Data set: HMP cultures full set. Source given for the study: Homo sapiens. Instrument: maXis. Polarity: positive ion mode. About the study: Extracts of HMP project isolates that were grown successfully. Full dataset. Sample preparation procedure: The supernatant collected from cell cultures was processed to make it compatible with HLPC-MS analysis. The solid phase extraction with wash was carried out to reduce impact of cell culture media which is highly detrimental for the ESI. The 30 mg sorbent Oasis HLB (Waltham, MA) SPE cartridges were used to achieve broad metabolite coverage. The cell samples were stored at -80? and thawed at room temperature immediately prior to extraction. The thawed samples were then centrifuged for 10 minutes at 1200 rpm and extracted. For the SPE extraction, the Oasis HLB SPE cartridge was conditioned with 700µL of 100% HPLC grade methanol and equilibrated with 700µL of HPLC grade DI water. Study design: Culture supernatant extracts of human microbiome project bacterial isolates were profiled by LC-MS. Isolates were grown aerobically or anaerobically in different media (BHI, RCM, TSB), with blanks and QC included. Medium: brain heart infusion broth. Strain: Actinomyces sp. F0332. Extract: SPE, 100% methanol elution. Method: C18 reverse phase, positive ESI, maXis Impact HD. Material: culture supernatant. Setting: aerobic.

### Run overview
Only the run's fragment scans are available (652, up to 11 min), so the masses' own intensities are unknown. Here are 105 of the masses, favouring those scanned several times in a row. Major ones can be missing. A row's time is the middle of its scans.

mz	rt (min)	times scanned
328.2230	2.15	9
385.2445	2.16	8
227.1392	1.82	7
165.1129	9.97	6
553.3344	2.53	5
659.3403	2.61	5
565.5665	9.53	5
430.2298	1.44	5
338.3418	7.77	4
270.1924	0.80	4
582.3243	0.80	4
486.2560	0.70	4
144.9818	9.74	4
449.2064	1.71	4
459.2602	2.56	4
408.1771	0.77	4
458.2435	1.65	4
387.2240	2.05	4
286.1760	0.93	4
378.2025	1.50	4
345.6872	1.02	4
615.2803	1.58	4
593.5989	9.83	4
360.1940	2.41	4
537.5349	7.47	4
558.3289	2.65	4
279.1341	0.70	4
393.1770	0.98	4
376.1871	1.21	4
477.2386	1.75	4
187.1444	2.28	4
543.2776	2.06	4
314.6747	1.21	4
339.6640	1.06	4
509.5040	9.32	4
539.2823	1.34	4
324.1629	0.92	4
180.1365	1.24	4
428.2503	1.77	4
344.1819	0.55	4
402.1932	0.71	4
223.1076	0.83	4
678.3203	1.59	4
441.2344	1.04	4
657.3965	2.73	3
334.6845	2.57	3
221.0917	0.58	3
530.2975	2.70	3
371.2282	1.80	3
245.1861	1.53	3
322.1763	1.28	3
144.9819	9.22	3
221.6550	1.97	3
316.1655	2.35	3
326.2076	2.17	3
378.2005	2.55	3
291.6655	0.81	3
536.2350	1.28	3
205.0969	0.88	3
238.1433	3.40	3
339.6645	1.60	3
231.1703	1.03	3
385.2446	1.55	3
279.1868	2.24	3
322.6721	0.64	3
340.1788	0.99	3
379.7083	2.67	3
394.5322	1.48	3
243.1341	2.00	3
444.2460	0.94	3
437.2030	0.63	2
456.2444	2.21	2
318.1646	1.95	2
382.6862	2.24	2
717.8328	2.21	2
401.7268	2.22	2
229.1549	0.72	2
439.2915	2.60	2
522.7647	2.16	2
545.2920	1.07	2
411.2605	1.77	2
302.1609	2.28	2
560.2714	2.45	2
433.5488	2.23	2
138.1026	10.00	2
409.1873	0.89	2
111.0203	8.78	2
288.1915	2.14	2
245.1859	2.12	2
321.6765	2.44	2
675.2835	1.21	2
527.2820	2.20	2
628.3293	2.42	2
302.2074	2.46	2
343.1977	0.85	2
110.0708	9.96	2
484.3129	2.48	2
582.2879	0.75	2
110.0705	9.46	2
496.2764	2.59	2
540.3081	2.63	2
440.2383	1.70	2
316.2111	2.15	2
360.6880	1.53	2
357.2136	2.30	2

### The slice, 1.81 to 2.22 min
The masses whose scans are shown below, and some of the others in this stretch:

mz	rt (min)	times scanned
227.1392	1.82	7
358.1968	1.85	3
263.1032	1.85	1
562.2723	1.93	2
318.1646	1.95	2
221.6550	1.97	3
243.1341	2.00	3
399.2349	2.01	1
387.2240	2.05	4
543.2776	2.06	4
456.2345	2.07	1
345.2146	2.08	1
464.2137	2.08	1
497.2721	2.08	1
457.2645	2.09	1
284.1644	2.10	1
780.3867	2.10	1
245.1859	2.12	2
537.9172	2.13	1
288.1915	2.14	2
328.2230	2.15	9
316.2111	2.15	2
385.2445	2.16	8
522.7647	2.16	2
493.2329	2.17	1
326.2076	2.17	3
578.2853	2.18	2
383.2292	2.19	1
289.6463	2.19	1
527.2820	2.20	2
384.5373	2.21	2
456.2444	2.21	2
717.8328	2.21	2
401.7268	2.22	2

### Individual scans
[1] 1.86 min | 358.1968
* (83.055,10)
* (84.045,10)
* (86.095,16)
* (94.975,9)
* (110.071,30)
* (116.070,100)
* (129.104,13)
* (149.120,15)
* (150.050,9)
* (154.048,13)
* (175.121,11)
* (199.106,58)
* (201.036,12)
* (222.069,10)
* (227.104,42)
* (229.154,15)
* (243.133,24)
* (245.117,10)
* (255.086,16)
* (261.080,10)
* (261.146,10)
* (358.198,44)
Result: C16H28N3O6+; most likely C16H27N3O6 as [M+H]+. No structure assigned. Estimated probability 0.99.
Assigned peaks:
84.045 C4H6NO+
110.071 C5H8N3+
116.070 C5H10NO2+
149.120 C10H15N+•
150.050 C3H8N3O4+
175.121 C11H15N2+
199.106 C9H15N2O3+
227.104 C13H13N3O+•
229.154 C11H21N2O3+
243.133 C11H19N2O4+
245.117 C15H17O3+
255.086 C12H15O6+
358.198 C16H28N3O6+ (precursor)

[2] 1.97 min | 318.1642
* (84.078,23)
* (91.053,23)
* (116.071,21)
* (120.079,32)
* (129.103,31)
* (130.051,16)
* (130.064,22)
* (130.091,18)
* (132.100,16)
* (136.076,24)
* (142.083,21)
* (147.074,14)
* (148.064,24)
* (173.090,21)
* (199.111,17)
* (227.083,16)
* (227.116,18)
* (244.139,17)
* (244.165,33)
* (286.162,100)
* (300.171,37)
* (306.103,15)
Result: Precursor loses C2H2O3 to 244.165. Small ions: 136.076 C8H10NO+, 116.071 C5H10NO2+. Often a marker: 136.076 (tyrosine immonium); isomers are possible. No confident formula. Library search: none.

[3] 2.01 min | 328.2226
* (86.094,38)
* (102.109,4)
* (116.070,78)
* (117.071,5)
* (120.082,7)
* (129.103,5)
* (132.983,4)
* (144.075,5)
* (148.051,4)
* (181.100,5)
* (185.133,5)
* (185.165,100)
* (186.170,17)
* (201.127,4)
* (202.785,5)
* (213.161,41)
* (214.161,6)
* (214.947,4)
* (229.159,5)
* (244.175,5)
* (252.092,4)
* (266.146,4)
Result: C16H30N3O4+; most likely C16H29N3O4 as [M+H]+. No structure assigned. A better scan would help confirm this. Estimated probability 0.78.
Assigned peaks:
116.070 C5H10NO2+
129.103 C6H13N2O+
144.075 C5H10N3O2+
148.051 C7H6N3O+
181.100 C14H13+
185.133 C14H17+
185.165 C10H21N2O+
201.127 C14H17O+
Structure candidates for C16H29N3O4 [M+H]+, most likely first:
Val-Leu-Pro, CC(C)CC(NC(=O)C(N)C(C)C)C(=O)N1CCCC1C(=O)O: 13%
Ile-Val-Pro, CCC(C)C(N)C(=O)NC(C(=O)N1CCCC1C(=O)O)C(C)C: 10%
Leu-Val-Pro, CC(C)CC(N)C(=O)NC(C(=O)N1CCCC1C(=O)O)C(C)C: 10%
Val-Ile-Pro, CCC(C)C(NC(=O)C(N)C(C)C)C(=O)N1CCCC1C(=O)O: 10%
other: 57%

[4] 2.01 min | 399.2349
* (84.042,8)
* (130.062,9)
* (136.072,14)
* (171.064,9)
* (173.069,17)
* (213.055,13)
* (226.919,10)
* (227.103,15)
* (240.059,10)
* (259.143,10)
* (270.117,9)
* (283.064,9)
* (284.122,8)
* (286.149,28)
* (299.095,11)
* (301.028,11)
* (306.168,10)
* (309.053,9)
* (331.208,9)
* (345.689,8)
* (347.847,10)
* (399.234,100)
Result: C17H31N6O5+; most likely C17H30N6O5 as [M+H]+. No structure assigned. A better scan would help confirm this. Estimated probability 0.72.
Assigned peaks:
136.072 C3H10N3O3+
213.055 C13H9O3+
227.103 C10H15N2O4+
259.143 C15H19N2O2+
284.122 C12H18N3O5+
286.149 C11H20N5O4+
306.168 C15H22N4O3+•
331.208 C13H27N6O4+ (C4H4O lost)
399.234 C17H31N6O5+ (precursor)

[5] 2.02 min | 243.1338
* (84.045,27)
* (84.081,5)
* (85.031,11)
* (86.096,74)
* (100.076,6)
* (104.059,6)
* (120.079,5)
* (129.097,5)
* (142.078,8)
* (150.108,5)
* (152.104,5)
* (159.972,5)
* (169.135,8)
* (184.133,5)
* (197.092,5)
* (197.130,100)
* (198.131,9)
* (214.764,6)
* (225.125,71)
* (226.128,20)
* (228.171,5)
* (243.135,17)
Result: Ion formula C11H19N2O4+; adduct and structure open. A better scan would help confirm this.

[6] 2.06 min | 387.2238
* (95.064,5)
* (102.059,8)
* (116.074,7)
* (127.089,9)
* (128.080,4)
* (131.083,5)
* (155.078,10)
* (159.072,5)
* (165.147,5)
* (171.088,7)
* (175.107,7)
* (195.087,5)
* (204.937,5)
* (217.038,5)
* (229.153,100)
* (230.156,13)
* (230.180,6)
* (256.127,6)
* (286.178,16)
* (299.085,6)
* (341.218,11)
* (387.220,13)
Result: Ion formula probably C17H31N4O6+. Estimated probability 0.86.
Assigned peaks:
171.088 C6H11N4O2+
175.107 C7H15N2O3+
229.153 C11H21N2O3+
256.127 C11H18N3O4+
341.218 C16H29N4O4+ (CH2O2 lost)
387.220 C17H31N4O6+ (precursor)

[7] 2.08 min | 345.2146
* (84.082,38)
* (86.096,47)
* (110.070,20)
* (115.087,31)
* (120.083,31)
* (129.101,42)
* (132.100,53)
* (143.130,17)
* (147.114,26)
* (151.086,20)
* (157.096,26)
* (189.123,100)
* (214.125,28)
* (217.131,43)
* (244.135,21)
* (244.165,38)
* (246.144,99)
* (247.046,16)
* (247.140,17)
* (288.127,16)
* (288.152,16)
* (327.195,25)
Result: Ion formula probably C15H29N4O5+. A better scan would help confirm this. Estimated probability 0.77.
Assigned peaks:
86.096 C5H12N+
110.070 C5H8N3+
115.087 C5H11N2O+
129.101 C6H13N2O+
143.130 C6H15N4+
151.086 C8H11N2O+
157.096 C7H13N2O2+
189.123 C8H17N2O3+
217.131 C13H17N2O+
244.165 C11H22N3O3+
246.144 C10H20N3O4+ (C5H9NO lost)
247.140 C9H19N4O4+ (C6H10O lost)
288.152 C12H22N3O5+ (C3H7N lost)
Structure candidates for C15H28N4O5 [M+H]+, most likely first:
Asn-Val-Leu, CC(C)CC(NC(=O)C(NC(=O)C(N)CC(N)=O)C(C)C)C(=O)O: 10%
Asn-Val-Ile, CCC(C)C(NC(=O)C(NC(=O)C(N)CC(N)=O)C(C)C)C(=O)O: 9%
other: 81%

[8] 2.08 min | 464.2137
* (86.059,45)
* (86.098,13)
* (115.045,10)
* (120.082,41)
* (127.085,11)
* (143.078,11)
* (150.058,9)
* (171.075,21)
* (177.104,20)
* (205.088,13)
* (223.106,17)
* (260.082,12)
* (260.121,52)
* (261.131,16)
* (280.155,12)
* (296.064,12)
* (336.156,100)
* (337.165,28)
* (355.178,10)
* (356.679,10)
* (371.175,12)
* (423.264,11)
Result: C21H30N5O7+; most likely C21H29N5O7 as [M+H]+. No structure assigned. Estimated probability 0.91. Class: Carboxylic acids and derivatives. A better scan would help confirm this.
Assigned peaks:
86.059 C4H8NO+
127.085 C6H11N2O+
171.075 C7H11N2O3+
205.088 C15H11N+•
223.106 C11H15N2O3+
260.082 C18H12O2+•
260.121 C5H18N5O7+
296.064 C12H12N2O7+•
355.178 C19H23N4O3+
Structure candidates for C21H29N5O7 [M+H]+, most likely first:
CC(NC(=O)CNC(=O)C1CC(O)CN1C(=O)C(Cc1ccccc1)NC(=O)CN)C(=O)O (in silico): 16%
other: 84%

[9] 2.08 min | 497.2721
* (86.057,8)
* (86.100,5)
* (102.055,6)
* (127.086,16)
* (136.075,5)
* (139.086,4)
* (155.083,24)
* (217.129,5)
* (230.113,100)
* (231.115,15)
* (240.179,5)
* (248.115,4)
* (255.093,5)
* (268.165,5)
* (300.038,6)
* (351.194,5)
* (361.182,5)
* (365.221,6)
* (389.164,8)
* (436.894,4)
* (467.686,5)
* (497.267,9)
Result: Ion formula probably C22H37N6O7+. Estimated probability 0.58.
Assigned peaks:
102.055 C4H8NO2+
127.086 C6H11N2O+
136.075 C8H10NO+
217.129 C8H17N4O3+
230.113 C9H16N3O4+
255.093 C6H15N4O7+
268.165 C13H22N3O3+
351.194 C19H23N6O+
361.182 C13H25N6O6+
497.267 C22H37N6O7+ (precursor)
Structure candidates for C22H36N6O7 [M+H]+, most likely first:
CCC(C)C(NC(=O)C1CCCN1C(=O)CN)C(=O)N1CCCC1C(=O)NC(CC(N)=O)C(=O)O: 20%
CCC(C)C(NC(=O)CNC(=O)C1CCCN1)C(=O)N1CCCC1C(=O)NC(CC(N)=O)C(=O)O (in silico): 4%
other: 76%

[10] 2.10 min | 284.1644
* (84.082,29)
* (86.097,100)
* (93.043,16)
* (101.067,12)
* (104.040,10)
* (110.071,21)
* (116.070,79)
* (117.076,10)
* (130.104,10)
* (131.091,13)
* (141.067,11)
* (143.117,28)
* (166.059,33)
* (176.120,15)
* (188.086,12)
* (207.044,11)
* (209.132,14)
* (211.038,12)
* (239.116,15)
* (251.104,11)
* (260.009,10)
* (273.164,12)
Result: C18H22NO2+; most likely C18H21NO2 as [M+H]+. No structure assigned. Estimated probability 0.82.
Assigned peaks:
86.097 C5H12N+
116.070 C5H10NO2+
176.120 C12H16O+•
209.132 C16H17+ (C2H5NO2 lost)
Structure candidates for C18H21NO2 [M+H]+, most likely first:
HDMP-28, COC(=O)C(c1ccc2ccccc2c1)C1CCCCN1: 12%
[2-[2-(dimethylamino)propoxy]phenyl]-phenylmethanone, CC(COc1ccccc1C(=O)c1ccccc1)N(C)C: 3%
other: 85%

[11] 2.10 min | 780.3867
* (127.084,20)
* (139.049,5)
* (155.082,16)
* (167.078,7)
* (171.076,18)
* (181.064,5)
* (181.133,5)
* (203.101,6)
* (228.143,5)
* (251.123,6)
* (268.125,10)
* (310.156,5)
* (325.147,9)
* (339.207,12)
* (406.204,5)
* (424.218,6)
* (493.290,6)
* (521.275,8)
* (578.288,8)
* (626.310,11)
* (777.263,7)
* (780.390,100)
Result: C34H54N9O12+; most likely C34H53N9O12 as [M+H]+. No structure assigned. A better scan would help confirm this. Estimated probability 0.81.
Assigned peaks:
139.049 C6H7N2O2+
155.082 C7H11N2O2+
171.076 C7H11N2O3+
181.064 C13H9O+
181.133 C10H17N2O+
203.101 C8H15N2O4+
780.390 C34H54N9O12+ (precursor)

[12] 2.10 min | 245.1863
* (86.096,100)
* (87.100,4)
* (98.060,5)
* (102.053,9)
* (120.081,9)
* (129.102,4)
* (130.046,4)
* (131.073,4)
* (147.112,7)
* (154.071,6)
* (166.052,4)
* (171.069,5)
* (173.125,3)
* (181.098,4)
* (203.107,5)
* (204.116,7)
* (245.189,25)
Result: C12H25N2O3+; most likely C12H24N2O3 as [M+H]+. No structure assigned. Estimated probability 0.85. Class: Carboxylic acids and derivatives. A better scan would help confirm this.
Assigned peaks:
86.096 C5H12N+
98.060 C5H8NO+
120.081 C8H10N+
129.102 C6H13N2O+
147.112 C6H15N2O2+ (C6H10O lost)
Structure candidates for C12H24N2O3 [M+H]+, most likely first:
Leucylleucine, CC(C)CC(N)C(=O)NC(CC(C)C)C(=O)O: 10%
H-Leu-Ile-OH, CCC(C)C(NC(=O)C(N)CC(C)C)C(=O)O: 5%
H-Ile-Leu-OH, CCC(C)C(N)C(=O)NC(CC(C)C)C(=O)O: 3%
other: 82%

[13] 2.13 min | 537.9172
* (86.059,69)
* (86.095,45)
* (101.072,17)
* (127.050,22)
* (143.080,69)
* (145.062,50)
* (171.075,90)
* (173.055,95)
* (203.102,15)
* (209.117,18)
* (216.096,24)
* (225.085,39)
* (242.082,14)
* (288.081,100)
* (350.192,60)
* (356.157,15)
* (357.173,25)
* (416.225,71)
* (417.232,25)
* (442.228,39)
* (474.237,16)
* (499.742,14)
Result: Small ions: 101.072 C4H9N2O+, 86.095 C5H12N+, 86.059 C4H8NO+. Often a marker: 86.095 (leucine or isoleucine immonium); isomers are possible. No confident formula. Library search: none.

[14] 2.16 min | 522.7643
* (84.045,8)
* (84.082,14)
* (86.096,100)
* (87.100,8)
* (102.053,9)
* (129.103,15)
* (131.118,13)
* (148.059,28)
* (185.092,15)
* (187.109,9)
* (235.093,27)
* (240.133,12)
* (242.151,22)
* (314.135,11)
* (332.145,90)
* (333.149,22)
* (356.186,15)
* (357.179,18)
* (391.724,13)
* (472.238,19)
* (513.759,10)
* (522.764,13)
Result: Small ions: 129.103 C6H13N2O+, 86.096 C5H12N+, 84.082 C5H10N+, 84.045 C4H6NO+. Often a marker: 86.096 (leucine or isoleucine immonium); isomers are possible. No confident formula. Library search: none.

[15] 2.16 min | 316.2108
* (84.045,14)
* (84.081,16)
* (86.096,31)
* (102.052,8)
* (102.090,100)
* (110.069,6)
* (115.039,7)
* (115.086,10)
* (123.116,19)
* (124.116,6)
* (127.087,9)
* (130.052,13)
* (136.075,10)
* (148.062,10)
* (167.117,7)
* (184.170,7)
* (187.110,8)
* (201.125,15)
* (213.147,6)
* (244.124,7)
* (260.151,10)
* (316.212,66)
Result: C16H30NO5+; most likely C16H29NO5 as [M+H]+. No structure assigned. A better scan would help confirm this. Estimated probability 0.83.
Assigned peaks:
84.045 C4H6NO+
84.081 C5H10N+
86.096 C5H12N+
102.090 C5H12NO+
115.039 C5H7O3+
123.116 C9H15+
136.075 C8H10NO+
184.170 C11H22NO+
187.110 C13H15O+
213.147 C12H21O3+
316.212 C16H30NO5+ (precursor)
Structure candidates for C16H29NO5 [M+H]+, most likely first:
COC(=O)CCC(=O)OCCN1C(C)(C)CC(O)CC1(C)C: 9%
CC1(C)CC(OC(=O)CCCC(=O)O)CC(C)(C)N1CCO (in silico): 3%
other: 88%

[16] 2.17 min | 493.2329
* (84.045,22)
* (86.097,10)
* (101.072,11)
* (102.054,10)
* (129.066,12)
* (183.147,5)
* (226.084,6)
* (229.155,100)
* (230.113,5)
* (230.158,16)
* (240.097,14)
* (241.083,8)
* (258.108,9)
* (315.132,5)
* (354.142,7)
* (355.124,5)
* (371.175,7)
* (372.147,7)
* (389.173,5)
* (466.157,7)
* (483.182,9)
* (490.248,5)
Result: Small ions: 102.054 C4H8NO2+, 86.097 C5H12N+, 84.045 C4H6NO+. Often a marker: 84.045 (glutamate or glutamine fragment); isomers are possible. No confident formula. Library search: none.

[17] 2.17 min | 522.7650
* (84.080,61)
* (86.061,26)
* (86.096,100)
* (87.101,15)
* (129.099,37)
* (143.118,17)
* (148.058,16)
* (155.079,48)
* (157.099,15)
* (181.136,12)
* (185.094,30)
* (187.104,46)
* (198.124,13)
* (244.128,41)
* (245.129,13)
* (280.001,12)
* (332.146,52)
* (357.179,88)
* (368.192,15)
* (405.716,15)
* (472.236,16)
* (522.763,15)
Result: Small ions: 86.096 C5H12N+, 84.080 C5H10N+. Often a marker: 86.096 (leucine or isoleucine immonium), 84.080 (lysine or pipecolate immonium); isomers are possible. No confident formula. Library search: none.

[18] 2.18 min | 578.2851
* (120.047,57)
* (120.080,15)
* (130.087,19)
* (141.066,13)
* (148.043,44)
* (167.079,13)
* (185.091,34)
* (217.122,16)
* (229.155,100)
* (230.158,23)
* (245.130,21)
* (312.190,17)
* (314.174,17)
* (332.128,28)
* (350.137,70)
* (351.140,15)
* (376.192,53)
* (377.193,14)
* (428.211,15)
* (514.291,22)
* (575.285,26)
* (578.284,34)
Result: C24H44N5O9S+; most likely C24H43N5O9S as [M+H]+. No structure assigned. Estimated probability 0.81.
Assigned peaks:
120.047 C4H10NOS+
120.080 C8H10N+
130.087 C6H12NO2+
141.066 C6H9N2O2+
148.043 C5H10NO2S+
185.091 C8H13N2O3+
217.122 C14H17O2+
229.155 C11H21N2O3+
312.190 C15H26N3O4+
350.137 C13H24N3O6S+
578.284 C24H44N5O9S+ (precursor)
Structure candidates for C24H43N5O9S [M+H]+, most likely first:
CC(C)CC(NC(=O)C1CCCN1C(=O)C(CCS(C)=O)NC(=O)C(NC(=O)C(N)C(C)O)C(C)O)C(=O)O (in silico): 7%
CCC(C)C(NC(=O)C1CCCN1C(=O)C(CCS(C)=O)NC(=O)C(NC(=O)C(N)C(C)O)C(C)O)C(=O)O (in silico): 3%
other: 90%

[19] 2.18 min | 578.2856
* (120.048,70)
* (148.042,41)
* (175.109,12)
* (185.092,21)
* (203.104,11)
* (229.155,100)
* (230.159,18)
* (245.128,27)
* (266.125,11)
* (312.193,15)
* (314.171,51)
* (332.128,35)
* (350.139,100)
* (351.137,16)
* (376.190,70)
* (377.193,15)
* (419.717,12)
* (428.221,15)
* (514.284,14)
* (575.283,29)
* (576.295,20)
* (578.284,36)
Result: C24H44N5O9S+; most likely C24H43N5O9S as [M+H]+. No structure assigned. Estimated probability 0.83.
Assigned peaks:
120.048 C4H10NOS+
148.042 C5H10NO2S+
175.109 C7H15N2O3+
185.092 C8H13N2O3+
203.104 C8H15N2O4+
229.155 C11H21N2O3+
245.128 C14H17N2O2+
314.171 C14H24N3O5+
350.139 C13H24N3O6S+
351.137 C13H23N2O9+
428.221 C20H34N3O5S+
514.284 C23H40N5O8+ (CH4OS lost)
578.284 C24H44N5O9S+ (precursor)
Structure candidates for C24H43N5O9S [M+H]+, most likely first:
CC(C)CC(NC(=O)C1CCCN1C(=O)C(CCS(C)=O)NC(=O)C(NC(=O)C(N)C(C)O)C(C)O)C(=O)O (in silico): 7%
CCC(C)C(NC(=O)C1CCCN1C(=O)C(CCS(C)=O)NC(=O)C(NC(=O)C(N)C(C)O)C(C)O)C(=O)O (in silico): 3%
other: 90%

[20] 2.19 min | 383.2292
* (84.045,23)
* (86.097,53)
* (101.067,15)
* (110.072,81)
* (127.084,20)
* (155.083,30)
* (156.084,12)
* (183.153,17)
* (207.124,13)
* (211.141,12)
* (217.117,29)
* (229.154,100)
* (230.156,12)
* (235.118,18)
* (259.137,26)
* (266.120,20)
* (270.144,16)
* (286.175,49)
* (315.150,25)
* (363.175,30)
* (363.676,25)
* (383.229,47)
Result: C18H31N4O5+; most likely C18H30N4O5 as [M+H]+. No structure assigned. Estimated probability 0.96. Class: Polypeptides.
Assigned peaks:
84.045 C4H6NO+
86.097 C5H12N+
207.124 C10H15N4O+
211.141 C6H19N4O4+
217.117 C9H17N2O4+
229.154 C11H21N2O3+
235.118 C11H15N4O2+
270.144 C12H20N3O4+
286.175 C13H24N3O4+ (C5H7NO lost)
383.229 C18H31N4O5+ (precursor)
Structure candidates for C18H30N4O5 [M+H]+, most likely first:
CCC(C)C(NC(=O)C1CCCN1C(=O)CNC(=O)C1CCCN1)C(=O)O (in silico): 6%
CC(C)CC(NC(=O)C1CCCN1C(=O)CNC(=O)C1CCCN1)C(=O)O (in silico): 4%
other: 90%

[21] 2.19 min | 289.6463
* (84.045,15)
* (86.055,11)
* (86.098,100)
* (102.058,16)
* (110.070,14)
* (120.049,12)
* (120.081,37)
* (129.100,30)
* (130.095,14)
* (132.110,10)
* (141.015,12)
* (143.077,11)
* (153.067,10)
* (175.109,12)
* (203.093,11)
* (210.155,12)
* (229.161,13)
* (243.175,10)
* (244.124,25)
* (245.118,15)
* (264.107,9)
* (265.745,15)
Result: Small ions: 84.045 C4H6NO+. Often a marker: 84.045 (glutamate or glutamine fragment); isomers are possible. No confident formula. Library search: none.

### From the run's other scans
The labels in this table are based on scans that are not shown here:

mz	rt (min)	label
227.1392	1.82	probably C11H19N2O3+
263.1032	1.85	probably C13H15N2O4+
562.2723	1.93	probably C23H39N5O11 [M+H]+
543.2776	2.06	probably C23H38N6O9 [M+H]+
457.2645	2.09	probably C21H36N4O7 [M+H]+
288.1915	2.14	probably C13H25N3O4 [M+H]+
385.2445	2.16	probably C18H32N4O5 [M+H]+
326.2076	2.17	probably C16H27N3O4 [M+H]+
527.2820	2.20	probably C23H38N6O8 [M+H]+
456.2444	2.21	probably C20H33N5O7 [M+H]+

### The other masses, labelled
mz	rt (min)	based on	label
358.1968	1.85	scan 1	probably C16H27N3O6 [M+H]+
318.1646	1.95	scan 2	not assigned
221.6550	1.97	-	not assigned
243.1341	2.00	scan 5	probably C11H19N2O4+
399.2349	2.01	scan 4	probably C17H30N6O5 [M+H]+
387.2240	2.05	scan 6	tentatively C17H31N4O6+
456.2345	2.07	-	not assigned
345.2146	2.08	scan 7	tentatively C15H29N4O5+
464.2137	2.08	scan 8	probably C21H29N5O7 [M+H]+
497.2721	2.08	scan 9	tentatively C22H37N6O7+
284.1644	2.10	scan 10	probably C18H21NO2 [M+H]+
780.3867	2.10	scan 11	probably C34H53N9O12 [M+H]+
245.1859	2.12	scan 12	probably C12H24N2O3 [M+H]+
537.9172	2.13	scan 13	not assigned
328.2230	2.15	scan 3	probably C16H29N3O4 [M+H]+
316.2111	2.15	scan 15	probably C16H29NO5 [M+H]+
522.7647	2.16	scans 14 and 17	not assigned
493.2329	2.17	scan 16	not assigned
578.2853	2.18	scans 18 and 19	probably C24H43N5O9S [M+H]+
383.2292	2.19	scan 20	probably C18H30N4O5 [M+H]+
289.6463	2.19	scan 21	not assigned
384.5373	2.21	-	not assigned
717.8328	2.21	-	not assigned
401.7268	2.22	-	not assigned